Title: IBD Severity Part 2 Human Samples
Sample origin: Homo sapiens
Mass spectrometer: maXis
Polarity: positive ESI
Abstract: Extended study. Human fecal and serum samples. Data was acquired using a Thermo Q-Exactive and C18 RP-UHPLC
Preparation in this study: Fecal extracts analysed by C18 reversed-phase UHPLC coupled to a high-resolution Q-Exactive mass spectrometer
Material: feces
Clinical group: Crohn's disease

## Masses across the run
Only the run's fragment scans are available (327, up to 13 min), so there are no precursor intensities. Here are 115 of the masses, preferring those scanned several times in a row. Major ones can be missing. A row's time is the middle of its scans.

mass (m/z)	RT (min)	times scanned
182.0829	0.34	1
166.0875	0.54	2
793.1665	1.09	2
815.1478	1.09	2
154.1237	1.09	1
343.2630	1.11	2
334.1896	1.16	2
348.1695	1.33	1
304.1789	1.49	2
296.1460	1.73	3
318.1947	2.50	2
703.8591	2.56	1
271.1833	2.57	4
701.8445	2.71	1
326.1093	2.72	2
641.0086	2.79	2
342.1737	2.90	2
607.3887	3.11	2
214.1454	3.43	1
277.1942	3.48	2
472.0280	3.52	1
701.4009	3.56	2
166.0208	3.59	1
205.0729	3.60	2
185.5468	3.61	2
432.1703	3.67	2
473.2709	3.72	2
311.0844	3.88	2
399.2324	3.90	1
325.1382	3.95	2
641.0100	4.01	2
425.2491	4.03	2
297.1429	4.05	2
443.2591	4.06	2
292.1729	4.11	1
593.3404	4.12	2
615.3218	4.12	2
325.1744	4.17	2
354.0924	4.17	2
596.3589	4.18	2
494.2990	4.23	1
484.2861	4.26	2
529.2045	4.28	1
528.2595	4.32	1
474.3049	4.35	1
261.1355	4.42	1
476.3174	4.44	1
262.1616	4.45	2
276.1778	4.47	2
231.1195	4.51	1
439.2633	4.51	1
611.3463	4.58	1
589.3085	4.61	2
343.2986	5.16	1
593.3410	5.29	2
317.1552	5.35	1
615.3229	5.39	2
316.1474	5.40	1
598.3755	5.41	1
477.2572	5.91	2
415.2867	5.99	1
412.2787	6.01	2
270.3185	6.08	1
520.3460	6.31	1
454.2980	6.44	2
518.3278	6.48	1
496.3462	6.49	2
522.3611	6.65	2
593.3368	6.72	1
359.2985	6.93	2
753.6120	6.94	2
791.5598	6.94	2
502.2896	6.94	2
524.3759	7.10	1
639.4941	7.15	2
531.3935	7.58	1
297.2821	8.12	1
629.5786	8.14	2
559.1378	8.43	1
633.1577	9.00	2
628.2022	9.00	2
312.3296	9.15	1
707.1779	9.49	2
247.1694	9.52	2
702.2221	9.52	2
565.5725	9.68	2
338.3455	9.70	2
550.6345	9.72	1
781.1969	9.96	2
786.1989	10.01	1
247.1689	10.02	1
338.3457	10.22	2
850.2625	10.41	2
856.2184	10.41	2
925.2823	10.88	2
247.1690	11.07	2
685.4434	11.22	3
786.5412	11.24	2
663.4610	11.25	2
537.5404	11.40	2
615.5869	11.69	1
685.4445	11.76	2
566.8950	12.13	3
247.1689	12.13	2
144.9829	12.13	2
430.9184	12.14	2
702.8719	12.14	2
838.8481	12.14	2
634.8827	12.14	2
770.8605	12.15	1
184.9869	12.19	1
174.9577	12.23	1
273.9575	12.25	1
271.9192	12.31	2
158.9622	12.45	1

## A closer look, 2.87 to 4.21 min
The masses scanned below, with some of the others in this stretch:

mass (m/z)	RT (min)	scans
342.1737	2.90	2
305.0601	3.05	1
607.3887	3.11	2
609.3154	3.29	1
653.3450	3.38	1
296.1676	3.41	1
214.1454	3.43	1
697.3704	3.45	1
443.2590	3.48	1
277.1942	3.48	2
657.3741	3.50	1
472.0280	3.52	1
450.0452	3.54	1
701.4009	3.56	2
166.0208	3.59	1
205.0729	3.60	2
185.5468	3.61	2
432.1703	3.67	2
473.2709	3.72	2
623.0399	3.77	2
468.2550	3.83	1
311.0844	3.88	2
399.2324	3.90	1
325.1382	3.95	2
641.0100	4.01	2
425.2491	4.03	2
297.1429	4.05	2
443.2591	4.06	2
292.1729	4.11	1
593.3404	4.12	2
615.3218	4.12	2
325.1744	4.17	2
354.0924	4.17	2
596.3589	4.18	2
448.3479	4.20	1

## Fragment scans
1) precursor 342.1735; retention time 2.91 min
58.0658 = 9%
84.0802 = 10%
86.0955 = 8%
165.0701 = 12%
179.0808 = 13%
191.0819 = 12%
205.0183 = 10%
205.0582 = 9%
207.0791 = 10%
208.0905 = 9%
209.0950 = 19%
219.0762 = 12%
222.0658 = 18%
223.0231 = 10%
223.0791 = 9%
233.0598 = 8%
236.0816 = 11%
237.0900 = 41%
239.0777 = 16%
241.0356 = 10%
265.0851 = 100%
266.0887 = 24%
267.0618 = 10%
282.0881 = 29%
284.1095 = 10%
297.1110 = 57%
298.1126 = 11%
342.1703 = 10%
Ion formula C20H24NO4+; adduct and structure open. Confidence 1.00. Likely class: Aporphines.
Assigned peaks:
  m/z 58.0658 C3H8N+
  m/z 84.0802 C5H10N+
  m/z 86.0955 C5H12N+
  m/z 165.0701 C13H9+
  m/z 207.0791 C15H11O+
  m/z 209.0950 C15H13O+
  m/z 237.0900 C16H13O2+
  m/z 265.0851 C17H13O3+
  m/z 297.1110 C18H17O4+ (loss of C2H7N)
  m/z 342.1703 C20H24NO4+ (precursor)

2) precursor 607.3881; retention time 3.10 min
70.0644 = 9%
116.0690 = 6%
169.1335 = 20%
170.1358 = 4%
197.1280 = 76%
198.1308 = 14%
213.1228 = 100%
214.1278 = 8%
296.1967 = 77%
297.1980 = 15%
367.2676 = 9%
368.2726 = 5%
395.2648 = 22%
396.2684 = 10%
Tentatively CC(C)C(NC(=O)C1CCCN1)C(=O)NC(C(=O)NC(C(=O)N1CCCC1C(=O)N1CCCC1C(=O)O)C(C)C)C(C)C or a related isomer (C30H50N6O7, [M+H]+). Confidence 0.64. Likely class: Polypeptides.
Assigned peaks:
  m/z 70.0644 C4H8N+
  m/z 116.0690 C5H10NO2+
  m/z 169.1335 C9H17N2O+
  m/z 197.1280 C10H17N2O2+
  m/z 213.1228 C10H17N2O3+

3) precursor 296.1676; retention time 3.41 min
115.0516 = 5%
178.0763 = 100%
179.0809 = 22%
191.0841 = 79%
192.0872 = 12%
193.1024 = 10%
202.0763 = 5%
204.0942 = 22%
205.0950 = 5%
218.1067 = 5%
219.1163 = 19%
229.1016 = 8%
Ion formula C19H22NO2+; adduct and structure open. Confidence 0.99.
Assigned peaks:
  m/z 191.0841 C15H11+
  m/z 193.1024 C15H13+
  m/z 219.1163 C17H15+ (loss of C2H7NO2)
  m/z 229.1016 C18H13+

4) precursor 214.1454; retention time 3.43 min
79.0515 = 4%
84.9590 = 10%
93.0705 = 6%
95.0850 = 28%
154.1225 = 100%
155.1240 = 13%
C11H20NO3+; most likely C11H19NO3 as [M+H]+. No structure assigned. Confidence 0.95.
Assigned peaks:
  m/z 93.0705 C7H9+
  m/z 95.0850 C7H11+
  m/z 154.1225 C9H16NO+ (loss of C2H4O2)
Possible structures for C11H19NO3 [M+H]+ (probability):
  2-[1-(acetamidomethyl)cyclohexyl]acetic acid, CC(=O)NCC1(CC(=O)O)CCCCC1 (0.47)
  not listed (0.53)

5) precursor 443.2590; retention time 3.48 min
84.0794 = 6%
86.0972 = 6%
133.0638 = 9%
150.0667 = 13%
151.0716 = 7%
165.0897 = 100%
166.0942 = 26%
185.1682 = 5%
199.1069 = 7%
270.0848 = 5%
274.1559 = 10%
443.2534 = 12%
C25H35N2O5+; most likely C25H34N2O5 as [M+H]+. No structure assigned. Confidence 0.95.
Assigned peaks:
  m/z 84.0794 C5H10N+
  m/z 86.0972 C5H12N+
  m/z 133.0638 C9H9O+
  m/z 151.0716 C4H11N2O4+
  m/z 165.0897 C10H13O2+
  m/z 199.1069 C9H15N2O3+
  m/z 443.2534 C25H35N2O5+ (precursor)

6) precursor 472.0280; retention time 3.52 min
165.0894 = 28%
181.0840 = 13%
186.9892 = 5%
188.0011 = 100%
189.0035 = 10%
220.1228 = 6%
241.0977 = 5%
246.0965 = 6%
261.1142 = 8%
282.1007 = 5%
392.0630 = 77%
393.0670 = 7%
Tentatively Cc1c(OCC(F)(F)F)ccnc1CSc1nc2ccc(OS(=O)(=O)O)cc2[nH]1 or a related isomer (C16H14F3N3O5S2, [M+Na]+). This ion alone may not settle the call. Confidence 0.51.
Assigned peaks:
  m/z 282.1007 C13H14F2N3O2+
  m/z 392.0630 C16H14F3N3NaO2S+ (loss of SO3)

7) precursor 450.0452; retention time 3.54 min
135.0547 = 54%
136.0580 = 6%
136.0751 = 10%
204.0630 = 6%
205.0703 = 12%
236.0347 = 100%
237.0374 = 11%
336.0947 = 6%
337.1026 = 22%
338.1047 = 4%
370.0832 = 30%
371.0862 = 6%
Appears at about the same time as scan 6, and together they fit one molecule, C16H14F3N3O5S2, as [M+Na]+ there and [M+H]+ here. Tentatively Cc1c(OCC(F)(F)F)ccnc1CSc1nc2ccc(OS(=O)(=O)O)cc2[nH]1 or a related isomer (C16H14F3N3O5S2, [M+H]+). Confidence 0.52. Likely class: Benzimidazoles.
Assigned peaks:
  m/z 336.0947 C16H13F3N3O2+
  m/z 370.0832 C16H15F3N3O2S+ (loss of SO3)
Possible structures for C16H14F3N3O5S2 [M+H]+ (probability):
  Cc1c(OCC(F)(F)F)ccnc1CSc1nc2ccc(OS(=O)(=O)O)cc2[nH]1 (0.39)
  Cc1c(OCC(F)(F)F)ccnc1CSc1nc2c(OS(=O)(=O)O)cccc2[nH]1 (0.29)
  not listed (0.32)

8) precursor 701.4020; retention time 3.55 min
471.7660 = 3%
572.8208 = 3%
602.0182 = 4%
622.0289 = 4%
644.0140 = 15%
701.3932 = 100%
Best ion formula, uncertain: C30H62NaO16+. This ion alone may not settle the call.

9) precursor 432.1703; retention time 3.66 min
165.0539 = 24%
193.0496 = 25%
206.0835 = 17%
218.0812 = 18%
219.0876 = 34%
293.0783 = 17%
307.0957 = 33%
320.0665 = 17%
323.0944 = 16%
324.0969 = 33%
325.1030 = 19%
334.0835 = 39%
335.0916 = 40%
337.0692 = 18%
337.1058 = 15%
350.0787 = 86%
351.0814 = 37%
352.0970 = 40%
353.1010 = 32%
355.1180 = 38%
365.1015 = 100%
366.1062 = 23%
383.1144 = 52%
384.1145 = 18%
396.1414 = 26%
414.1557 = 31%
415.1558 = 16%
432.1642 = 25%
Tentatively Oxynarcotine, CNCCc1cc2c(c(OC)c1CC(=O)c1ccc(OC)c(OC)c1C(=O)O)OCO2 (C22H25NO8, [M+H]+). Confidence 0.55. Likely class: Stilbenes.
Assigned peaks:
  m/z 165.0539 C9H9O3+
  m/z 193.0496 C10H9O4+
  m/z 218.0812 C12H12NO3+
  m/z 307.0957 C19H15O4+
  m/z 325.1030 C19H17O5+
  m/z 335.0916 C20H15O5+
  m/z 337.0692 C19H13O6+
  m/z 337.1058 C20H17O5+
  m/z 352.0970 C16H18NO8+ (loss of C6H8)
  m/z 353.1010 C20H17O6+
  m/z 355.1180 C20H19O6+ (loss of C2H7NO2)
  m/z 365.1015 C21H17O6+
  m/z 383.1144 C21H19O7+
  m/z 396.1414 C22H22NO6+ (loss of 2 H2O)
  m/z 414.1557 C22H24NO7+ (loss of H2O)
  m/z 432.1642 C22H26NO8+ (precursor)
Possible structures for C22H25NO8 [M+H]+ (probability):
  Oxynarcotine, CNCCc1cc2c(c(OC)c1CC(=O)c1ccc(OC)c(OC)c1C(=O)O)OCO2 (0.55)
  COc1ccc(C(O)C2c3c(cc4c(c3OC)OCO4)CCN2C)c(C(=O)O)c1OC (0.07)
  not listed (0.38)

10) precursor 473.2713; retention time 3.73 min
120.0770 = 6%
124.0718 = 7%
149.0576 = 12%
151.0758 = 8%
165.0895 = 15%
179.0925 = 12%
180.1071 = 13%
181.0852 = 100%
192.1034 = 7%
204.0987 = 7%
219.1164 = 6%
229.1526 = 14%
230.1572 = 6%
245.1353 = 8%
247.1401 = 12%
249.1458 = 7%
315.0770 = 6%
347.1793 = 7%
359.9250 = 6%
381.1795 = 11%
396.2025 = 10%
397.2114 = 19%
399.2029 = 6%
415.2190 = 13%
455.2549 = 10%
C26H37N2O6+; most likely C26H36N2O6 as [M+H]+. No structure assigned. This scan alone may not settle the call. Confidence 0.76.
Assigned peaks:
  m/z 149.0576 C9H9O2+
  m/z 151.0758 C9H11O2+
  m/z 165.0895 C10H13O2+
  m/z 181.0852 C10H13O3+
  m/z 219.1164 C17H15+
  m/z 229.1526 C11H21N2O3+
  m/z 245.1353 C12H21O5+
  m/z 397.2114 C23H29N2O4+ (loss of C3H8O2)
  m/z 415.2190 C23H31N2O5+ (loss of C3H6O)
  m/z 455.2549 C26H35N2O5+ (loss of H2O)

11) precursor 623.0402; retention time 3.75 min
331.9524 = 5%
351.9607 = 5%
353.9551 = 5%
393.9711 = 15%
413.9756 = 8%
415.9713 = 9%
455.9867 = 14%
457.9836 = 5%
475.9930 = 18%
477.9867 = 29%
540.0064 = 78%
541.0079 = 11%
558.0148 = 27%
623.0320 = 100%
Likely inorganic or metal-containing ion. This scan alone may not settle the call. Confidence 0.71.

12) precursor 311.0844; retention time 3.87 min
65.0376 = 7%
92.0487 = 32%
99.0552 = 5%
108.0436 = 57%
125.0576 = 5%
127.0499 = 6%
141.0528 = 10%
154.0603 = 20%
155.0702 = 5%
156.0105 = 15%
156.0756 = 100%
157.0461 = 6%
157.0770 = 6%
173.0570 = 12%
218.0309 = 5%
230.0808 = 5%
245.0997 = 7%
Tentatively Sulfadimethoxine, COc1cc(NS(=O)(=O)c2ccc(N)cc2)nc(OC)n1 (C12H14N4O4S, [M+H]+). This scan alone may not settle the call. Confidence 0.65.
Assigned peaks:
  m/z 65.0376 C5H5+
  m/z 92.0487 C6H6N+
  m/z 99.0552 C4H7N2O+
  m/z 108.0436 C6H6NO+
  m/z 127.0499 C5H7N2O2+
  m/z 141.0528 C7H9O3+
  m/z 154.0603 C6H8N3O2+
  m/z 155.0702 C8H11O3+
  m/z 156.0105 C6H6NO2S+
  m/z 156.0756 C6H10N3O2+
  m/z 245.0997 C12H13N4O2+ (loss of H2O2S)
Possible structures for C12H14N4O4S [M+H]+ (probability):
  Sulfadimethoxine, COc1cc(NS(=O)(=O)c2ccc(N)cc2)nc(OC)n1 (0.65)
  Sulfadoxine, COc1ncnc(NS(=O)(=O)c2ccc(N)cc2)c1OC (0.07)
  sulphamoprine, COc1cc(OC)nc(NS(=O)(=O)c2ccc(N)cc2)n1 (0.05)
  not listed (0.23)

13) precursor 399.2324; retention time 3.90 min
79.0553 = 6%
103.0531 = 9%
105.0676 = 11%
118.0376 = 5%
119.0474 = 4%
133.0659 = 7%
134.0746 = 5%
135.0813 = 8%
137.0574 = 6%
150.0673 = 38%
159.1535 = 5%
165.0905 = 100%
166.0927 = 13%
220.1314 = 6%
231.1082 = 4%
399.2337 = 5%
C23H31N2O4+; most likely C23H30N2O4 as [M+H]+. No structure assigned. Confidence 0.94.
Assigned peaks:
  m/z 79.0553 C6H7+
  m/z 103.0531 C8H7+
  m/z 105.0676 C8H9+
  m/z 119.0474 C8H7O+
  m/z 133.0659 C9H9O+
  m/z 135.0813 C9H11O+
  m/z 137.0574 C8H9O2+
  m/z 165.0905 C10H13O2+
  m/z 220.1314 C13H18NO2+
Possible structures for C23H30N2O4 [M+H]+ (probability):
  COc1ccc(CCNCC(O)COc2ccc(C(C)CC#N)cc2)cc1OC (in silico) (0.13)
  not listed (0.87)

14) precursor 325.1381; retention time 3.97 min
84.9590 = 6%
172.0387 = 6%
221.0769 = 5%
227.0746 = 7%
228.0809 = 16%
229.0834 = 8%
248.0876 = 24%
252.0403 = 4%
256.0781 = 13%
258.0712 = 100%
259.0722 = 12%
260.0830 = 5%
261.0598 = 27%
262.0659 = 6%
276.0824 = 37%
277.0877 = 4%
Tentatively CNCCCC1(c2ccc(F)cc2)OC(=O)c2cc(C#N)ccc21 (C19H17FN2O2, [M+H]+). Confidence 0.55.
Assigned peaks:
  m/z 172.0387 C10H6NO2+
  m/z 221.0769 C16H10F+
  m/z 248.0876 C17H11FN+ (loss of C2H7NO2)
  m/z 256.0781 C15H11FNO2+ (loss of C4H7N)
  m/z 258.0712 C18H9FN+
  m/z 260.0830 C18H11FN+
  m/z 276.0824 C18H11FNO+
Possible structures for C19H17FN2O2 [M+H]+ (probability):
  CNCCCC1(c2ccc(F)cc2)OC(=O)c2cc(C#N)ccc21 (0.55)
  not listed (0.45)

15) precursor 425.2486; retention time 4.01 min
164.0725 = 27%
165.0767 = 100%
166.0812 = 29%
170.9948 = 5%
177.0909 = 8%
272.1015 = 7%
Best ion formula, uncertain: C25H33N2O4+. This ion alone may not settle the call. Confidence 0.84.
Assigned peaks:
  m/z 177.0909 C11H13O2+

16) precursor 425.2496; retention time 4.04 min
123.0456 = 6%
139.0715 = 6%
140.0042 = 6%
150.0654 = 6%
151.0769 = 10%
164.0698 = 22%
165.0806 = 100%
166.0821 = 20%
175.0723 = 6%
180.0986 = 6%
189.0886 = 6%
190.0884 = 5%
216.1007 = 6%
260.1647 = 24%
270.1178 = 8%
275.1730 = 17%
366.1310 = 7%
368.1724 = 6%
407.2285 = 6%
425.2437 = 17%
Best ion formula, uncertain: C25H33N2O4+. Some main peaks are unassigned, so the spectrum may be mixed.

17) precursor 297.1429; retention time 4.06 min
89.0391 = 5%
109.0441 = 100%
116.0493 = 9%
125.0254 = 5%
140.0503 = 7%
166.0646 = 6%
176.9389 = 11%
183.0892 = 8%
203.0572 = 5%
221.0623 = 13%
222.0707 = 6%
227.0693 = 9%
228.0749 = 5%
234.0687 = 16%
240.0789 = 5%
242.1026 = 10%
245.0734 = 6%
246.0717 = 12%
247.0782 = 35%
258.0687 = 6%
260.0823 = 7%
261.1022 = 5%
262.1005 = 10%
Tentatively Didesmethyl-citalopram, N#Cc1ccc2c(c1)COC2(CCCN)c1ccc(F)cc1 (C18H17FN2O, [M+H]+). Confidence 0.66. Likely class: Benzene and substituted derivatives.
Assigned peaks:
  m/z 109.0441 C7H6F+
  m/z 183.0892 C12H11N2+
  m/z 222.0707 C15H9FN+ (loss of C3H9NO)
  m/z 234.0687 C16H9FN+
  m/z 240.0789 C15H11FNO+ (loss of C3H7N)
  m/z 262.1005 C18H13FN+ (loss of H2O + NH3)
Possible structures for C18H17FN2O [M+H]+ (probability):
  Didesmethyl-citalopram, N#Cc1ccc2c(c1)COC2(CCCN)c1ccc(F)cc1 (0.66)
  [C-]#[N+]c1ccc2c(c1)COC2(CCCN)c1ccc(F)cc1 (0.12)
  not listed (0.22)

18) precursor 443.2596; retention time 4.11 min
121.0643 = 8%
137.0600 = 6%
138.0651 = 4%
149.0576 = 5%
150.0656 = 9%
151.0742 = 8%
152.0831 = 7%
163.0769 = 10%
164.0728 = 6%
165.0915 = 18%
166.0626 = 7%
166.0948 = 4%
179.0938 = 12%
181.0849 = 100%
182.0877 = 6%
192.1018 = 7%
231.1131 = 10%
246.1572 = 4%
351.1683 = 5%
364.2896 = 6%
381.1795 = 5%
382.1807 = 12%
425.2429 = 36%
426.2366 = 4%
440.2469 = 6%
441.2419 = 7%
Best ion formula, uncertain: C25H35N2O5+. This scan alone may not settle the call. Confidence 0.73.
Assigned peaks:
  m/z 121.0643 C8H9O+
  m/z 137.0600 C8H9O2+
  m/z 149.0576 C9H9O2+
  m/z 151.0742 C9H11O2+
  m/z 165.0915 C10H13O2+
  m/z 166.0626 C12H8N+
  m/z 181.0849 C10H13O3+
  m/z 192.1018 C11H14NO2+
  m/z 381.1795 C22H25N2O4+
  m/z 425.2429 C25H33N2O4+ (loss of H2O)

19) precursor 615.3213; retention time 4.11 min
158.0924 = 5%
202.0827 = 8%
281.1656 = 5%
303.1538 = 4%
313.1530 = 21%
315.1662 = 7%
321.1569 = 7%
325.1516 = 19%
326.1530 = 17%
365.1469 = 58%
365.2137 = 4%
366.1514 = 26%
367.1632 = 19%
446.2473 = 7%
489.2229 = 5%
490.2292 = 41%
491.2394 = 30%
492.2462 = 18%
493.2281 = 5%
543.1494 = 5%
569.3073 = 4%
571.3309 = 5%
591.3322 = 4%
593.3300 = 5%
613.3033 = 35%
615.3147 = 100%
Tentatively Urobilinogen, CCC1=C(C)C(Cc2[nH]c(Cc3[nH]c(CC4NC(=O)C(C)=C4CC)c(C)c3CCC(=O)O)c(CCC(=O)O)c2C)NC1=O (C33H44N4O6, [M+Na]+). Confidence 0.60. Likely class: Tetrapyrroles and derivatives.
Assigned peaks:
  m/z 281.1656 C18H21N2O+
  m/z 569.3073 C32H42N4NaO4+ (loss of CH2O2)
  m/z 615.3147 C33H44N4NaO6+ (precursor)
Possible structures for C33H44N4O6 [M+Na]+ (probability):
  Urobilinogen, CCC1=C(C)C(Cc2[nH]c(Cc3[nH]c(CC4NC(=O)C(C)=C4CC)c(C)c3CCC(=O)O)c(CCC(=O)O)c2C)NC1=O (0.60)
  CCC1=C(C)C(Cc2[nH]c(Cc3[nH]c(CC4NC(=O)C(CC)=C4C)c(C)c3CCC(=O)O)c(CCC(=O)O)c2C)NC1=O (0.05)
  not listed (0.35)

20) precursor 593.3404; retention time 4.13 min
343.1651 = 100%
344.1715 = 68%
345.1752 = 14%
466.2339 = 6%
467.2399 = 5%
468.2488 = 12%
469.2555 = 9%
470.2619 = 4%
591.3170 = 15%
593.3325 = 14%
Comes out with scan 19, and the two masses fit one molecule, C33H44N4O6, as [M+Na]+ there and [M+H]+ here. The ion is then C33H45N4O6+.
Assigned peaks:
  m/z 467.2399 C28H35O6+
  m/z 469.2555 C28H37O6+
  m/z 593.3325 C33H45N4O6+ (precursor)
Possible structures for C33H44N4O6 [M+H]+ (probability):
  CCC1=C(C)C(=O)NC1CC1=NC(=Cc2[nH]c(CC3NC(=O)C(CC)C3C)c(C)c2CCC(=O)O)C(CCC(=O)O)=C1C (in silico) (0.10)
  CCC=C(C)C(Cc1[nH]c(C=C2N=C(CC3NC(=O)C(C)=C3CC)C(C)=C2CCC(=O)O)c(CCC(=O)O)c1C)NC=O (0.03)
  not listed (0.87)

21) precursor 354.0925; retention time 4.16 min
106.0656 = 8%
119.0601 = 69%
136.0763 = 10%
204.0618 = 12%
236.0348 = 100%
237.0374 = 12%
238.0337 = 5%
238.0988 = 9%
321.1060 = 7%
Tentatively Cc1c(OCC(F)(F)F)ccnc1CSc1nc2ccccc2[nH]1 (C16H14F3N3OS, [M+H]+). This scan alone may not settle the call. Confidence 0.59.
Assigned peaks:
  m/z 136.0763 C8H10NO+
  m/z 238.0988 C14H12N3O+
Possible structures for C16H14F3N3OS [M+H]+ (probability):
  Cc1c(OCC(F)(F)F)ccnc1CSc1nc2ccccc2[nH]1 (0.59)
  not listed (0.41)

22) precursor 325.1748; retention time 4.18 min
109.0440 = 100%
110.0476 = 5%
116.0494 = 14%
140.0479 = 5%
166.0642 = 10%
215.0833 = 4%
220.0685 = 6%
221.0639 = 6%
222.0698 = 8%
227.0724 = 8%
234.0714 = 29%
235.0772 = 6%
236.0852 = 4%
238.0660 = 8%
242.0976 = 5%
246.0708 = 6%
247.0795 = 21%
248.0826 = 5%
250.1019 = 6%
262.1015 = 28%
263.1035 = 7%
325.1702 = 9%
[M+H]+ of C20H21FN2O, probably Citalopram, CN(C)CCCC1(c2ccc(F)cc2)OCc2cc(C#N)ccc21. Confidence 0.88. Likely class: Benzene and substituted derivatives.
Assigned peaks:
  m/z 109.0440 C7H6F+ fluorobenzyl
  m/z 140.0479 C10H6N+
  m/z 222.0698 C15H9FN+
  m/z 236.0852 C16H11FN+ (loss of C4H11NO)
  m/z 238.0660 C15H9FNO+ (loss of C5H13N)
  m/z 242.0976 C15H13FNO+ (loss of C5H9N)
  m/z 250.1019 C17H13FN+ (loss of C3H9NO)
  m/z 262.1015 C18H13FN+
  m/z 325.1702 C20H22FN2O+ (precursor)
Possible structures for C20H21FN2O [M+H]+ (probability):
  Citalopram, CN(C)CCCC1(c2ccc(F)cc2)OCc2cc(C#N)ccc21 (0.88)
  not listed (0.12)

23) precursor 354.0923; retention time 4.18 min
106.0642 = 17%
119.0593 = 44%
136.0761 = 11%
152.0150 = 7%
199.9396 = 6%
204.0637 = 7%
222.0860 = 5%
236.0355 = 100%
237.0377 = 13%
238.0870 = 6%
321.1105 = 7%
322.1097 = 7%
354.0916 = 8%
Tentatively Cc1c(OCC(F)(F)F)ccnc1CSc1nc2ccccc2[nH]1 (C16H14F3N3OS, [M+H]+). This scan alone may not settle the call. Confidence 0.62.
Assigned peaks:
  m/z 136.0761 C8H10NO+
  m/z 152.0150 C7H6NOS+
Possible structures for C16H14F3N3OS [M+H]+ (probability):
  Cc1c(OCC(F)(F)F)ccnc1CSc1nc2ccccc2[nH]1 (0.62)
  not listed (0.38)

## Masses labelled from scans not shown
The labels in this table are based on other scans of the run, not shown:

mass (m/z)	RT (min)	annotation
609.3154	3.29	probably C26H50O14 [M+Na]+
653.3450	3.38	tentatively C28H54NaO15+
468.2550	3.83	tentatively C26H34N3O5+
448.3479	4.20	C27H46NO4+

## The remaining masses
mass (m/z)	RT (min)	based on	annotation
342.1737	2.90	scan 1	C20H24NO4+
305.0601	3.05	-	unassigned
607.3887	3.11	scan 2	tentatively CC(C)C(NC(=O)C1CCCN1)C(=O)NC(C(=O)NC(C(=O)N1CCCC1C(=O)N1CCCC1C(=O)O)C(C)C)C(C)C or an isomer, C30H50N6O7 [M+H]+
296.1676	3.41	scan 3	C19H22NO2+
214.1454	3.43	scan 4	probably C11H19NO3 [M+H]+
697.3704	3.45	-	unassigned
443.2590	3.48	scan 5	probably C25H34N2O5 [M+H]+
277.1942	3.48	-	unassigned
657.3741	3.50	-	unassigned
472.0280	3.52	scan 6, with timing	probably [M+Na]+ of the molecule that gives 450.0452 (C16H14F3N3O5S2)
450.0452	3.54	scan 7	tentatively Cc1c(OCC(F)(F)F)ccnc1CSc1nc2ccc(OS(=O)(=O)O)cc2[nH]1 or an isomer, C16H14F3N3O5S2 [M+H]+
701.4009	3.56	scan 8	tentatively C30H62NaO16+
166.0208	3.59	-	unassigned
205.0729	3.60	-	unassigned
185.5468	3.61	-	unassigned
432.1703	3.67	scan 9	tentatively Oxynarcotine, C22H25NO8 [M+H]+
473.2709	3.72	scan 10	probably C26H36N2O6 [M+H]+
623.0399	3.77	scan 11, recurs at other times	probably an inorganic or metal-containing ion (perhaps background, or a peak's tail)
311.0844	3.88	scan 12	tentatively Sulfadimethoxine, C12H14N4O4S [M+H]+, often an added standard
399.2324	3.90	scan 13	probably C23H30N2O4 [M+H]+
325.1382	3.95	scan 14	tentatively CNCCCC1(c2ccc(F)cc2)OC(=O)c2cc(C#N)ccc21, C19H17FN2O2 [M+H]+
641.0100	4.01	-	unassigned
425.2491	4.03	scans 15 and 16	tentatively C25H33N2O4+
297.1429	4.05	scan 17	tentatively Didesmethyl-citalopram, C18H17FN2O [M+H]+
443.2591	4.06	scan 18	tentatively C25H35N2O5+
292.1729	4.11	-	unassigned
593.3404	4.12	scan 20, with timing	probably [M+H]+ of the molecule that gives 615.3218 (tentatively Urobilinogen)
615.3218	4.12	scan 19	tentatively Urobilinogen, C33H44N4O6 [M+Na]+
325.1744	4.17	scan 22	likely Citalopram, C20H21FN2O [M+H]+
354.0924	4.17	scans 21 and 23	tentatively Cc1c(OCC(F)(F)F)ccnc1CSc1nc2ccccc2[nH]1, C16H14F3N3OS [M+H]+
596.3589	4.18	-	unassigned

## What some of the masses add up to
- At 3.54 min, 2 masses probably come from one molecule, tentatively Cc1c(OCC(F)(F)F)ccnc1CSc1nc2ccc(OS(=O)(=O)O)cc2[nH]1 or an isomer (C16H14F3N3O5S2): 450.0452 [M+H]+ and 472.0280 [M+Na]+.
- At 4.12 min, 2 masses probably come from one molecule, tentatively Urobilinogen (C33H44N4O6): 615.3218 [M+Na]+ and 593.3404 [M+H]+.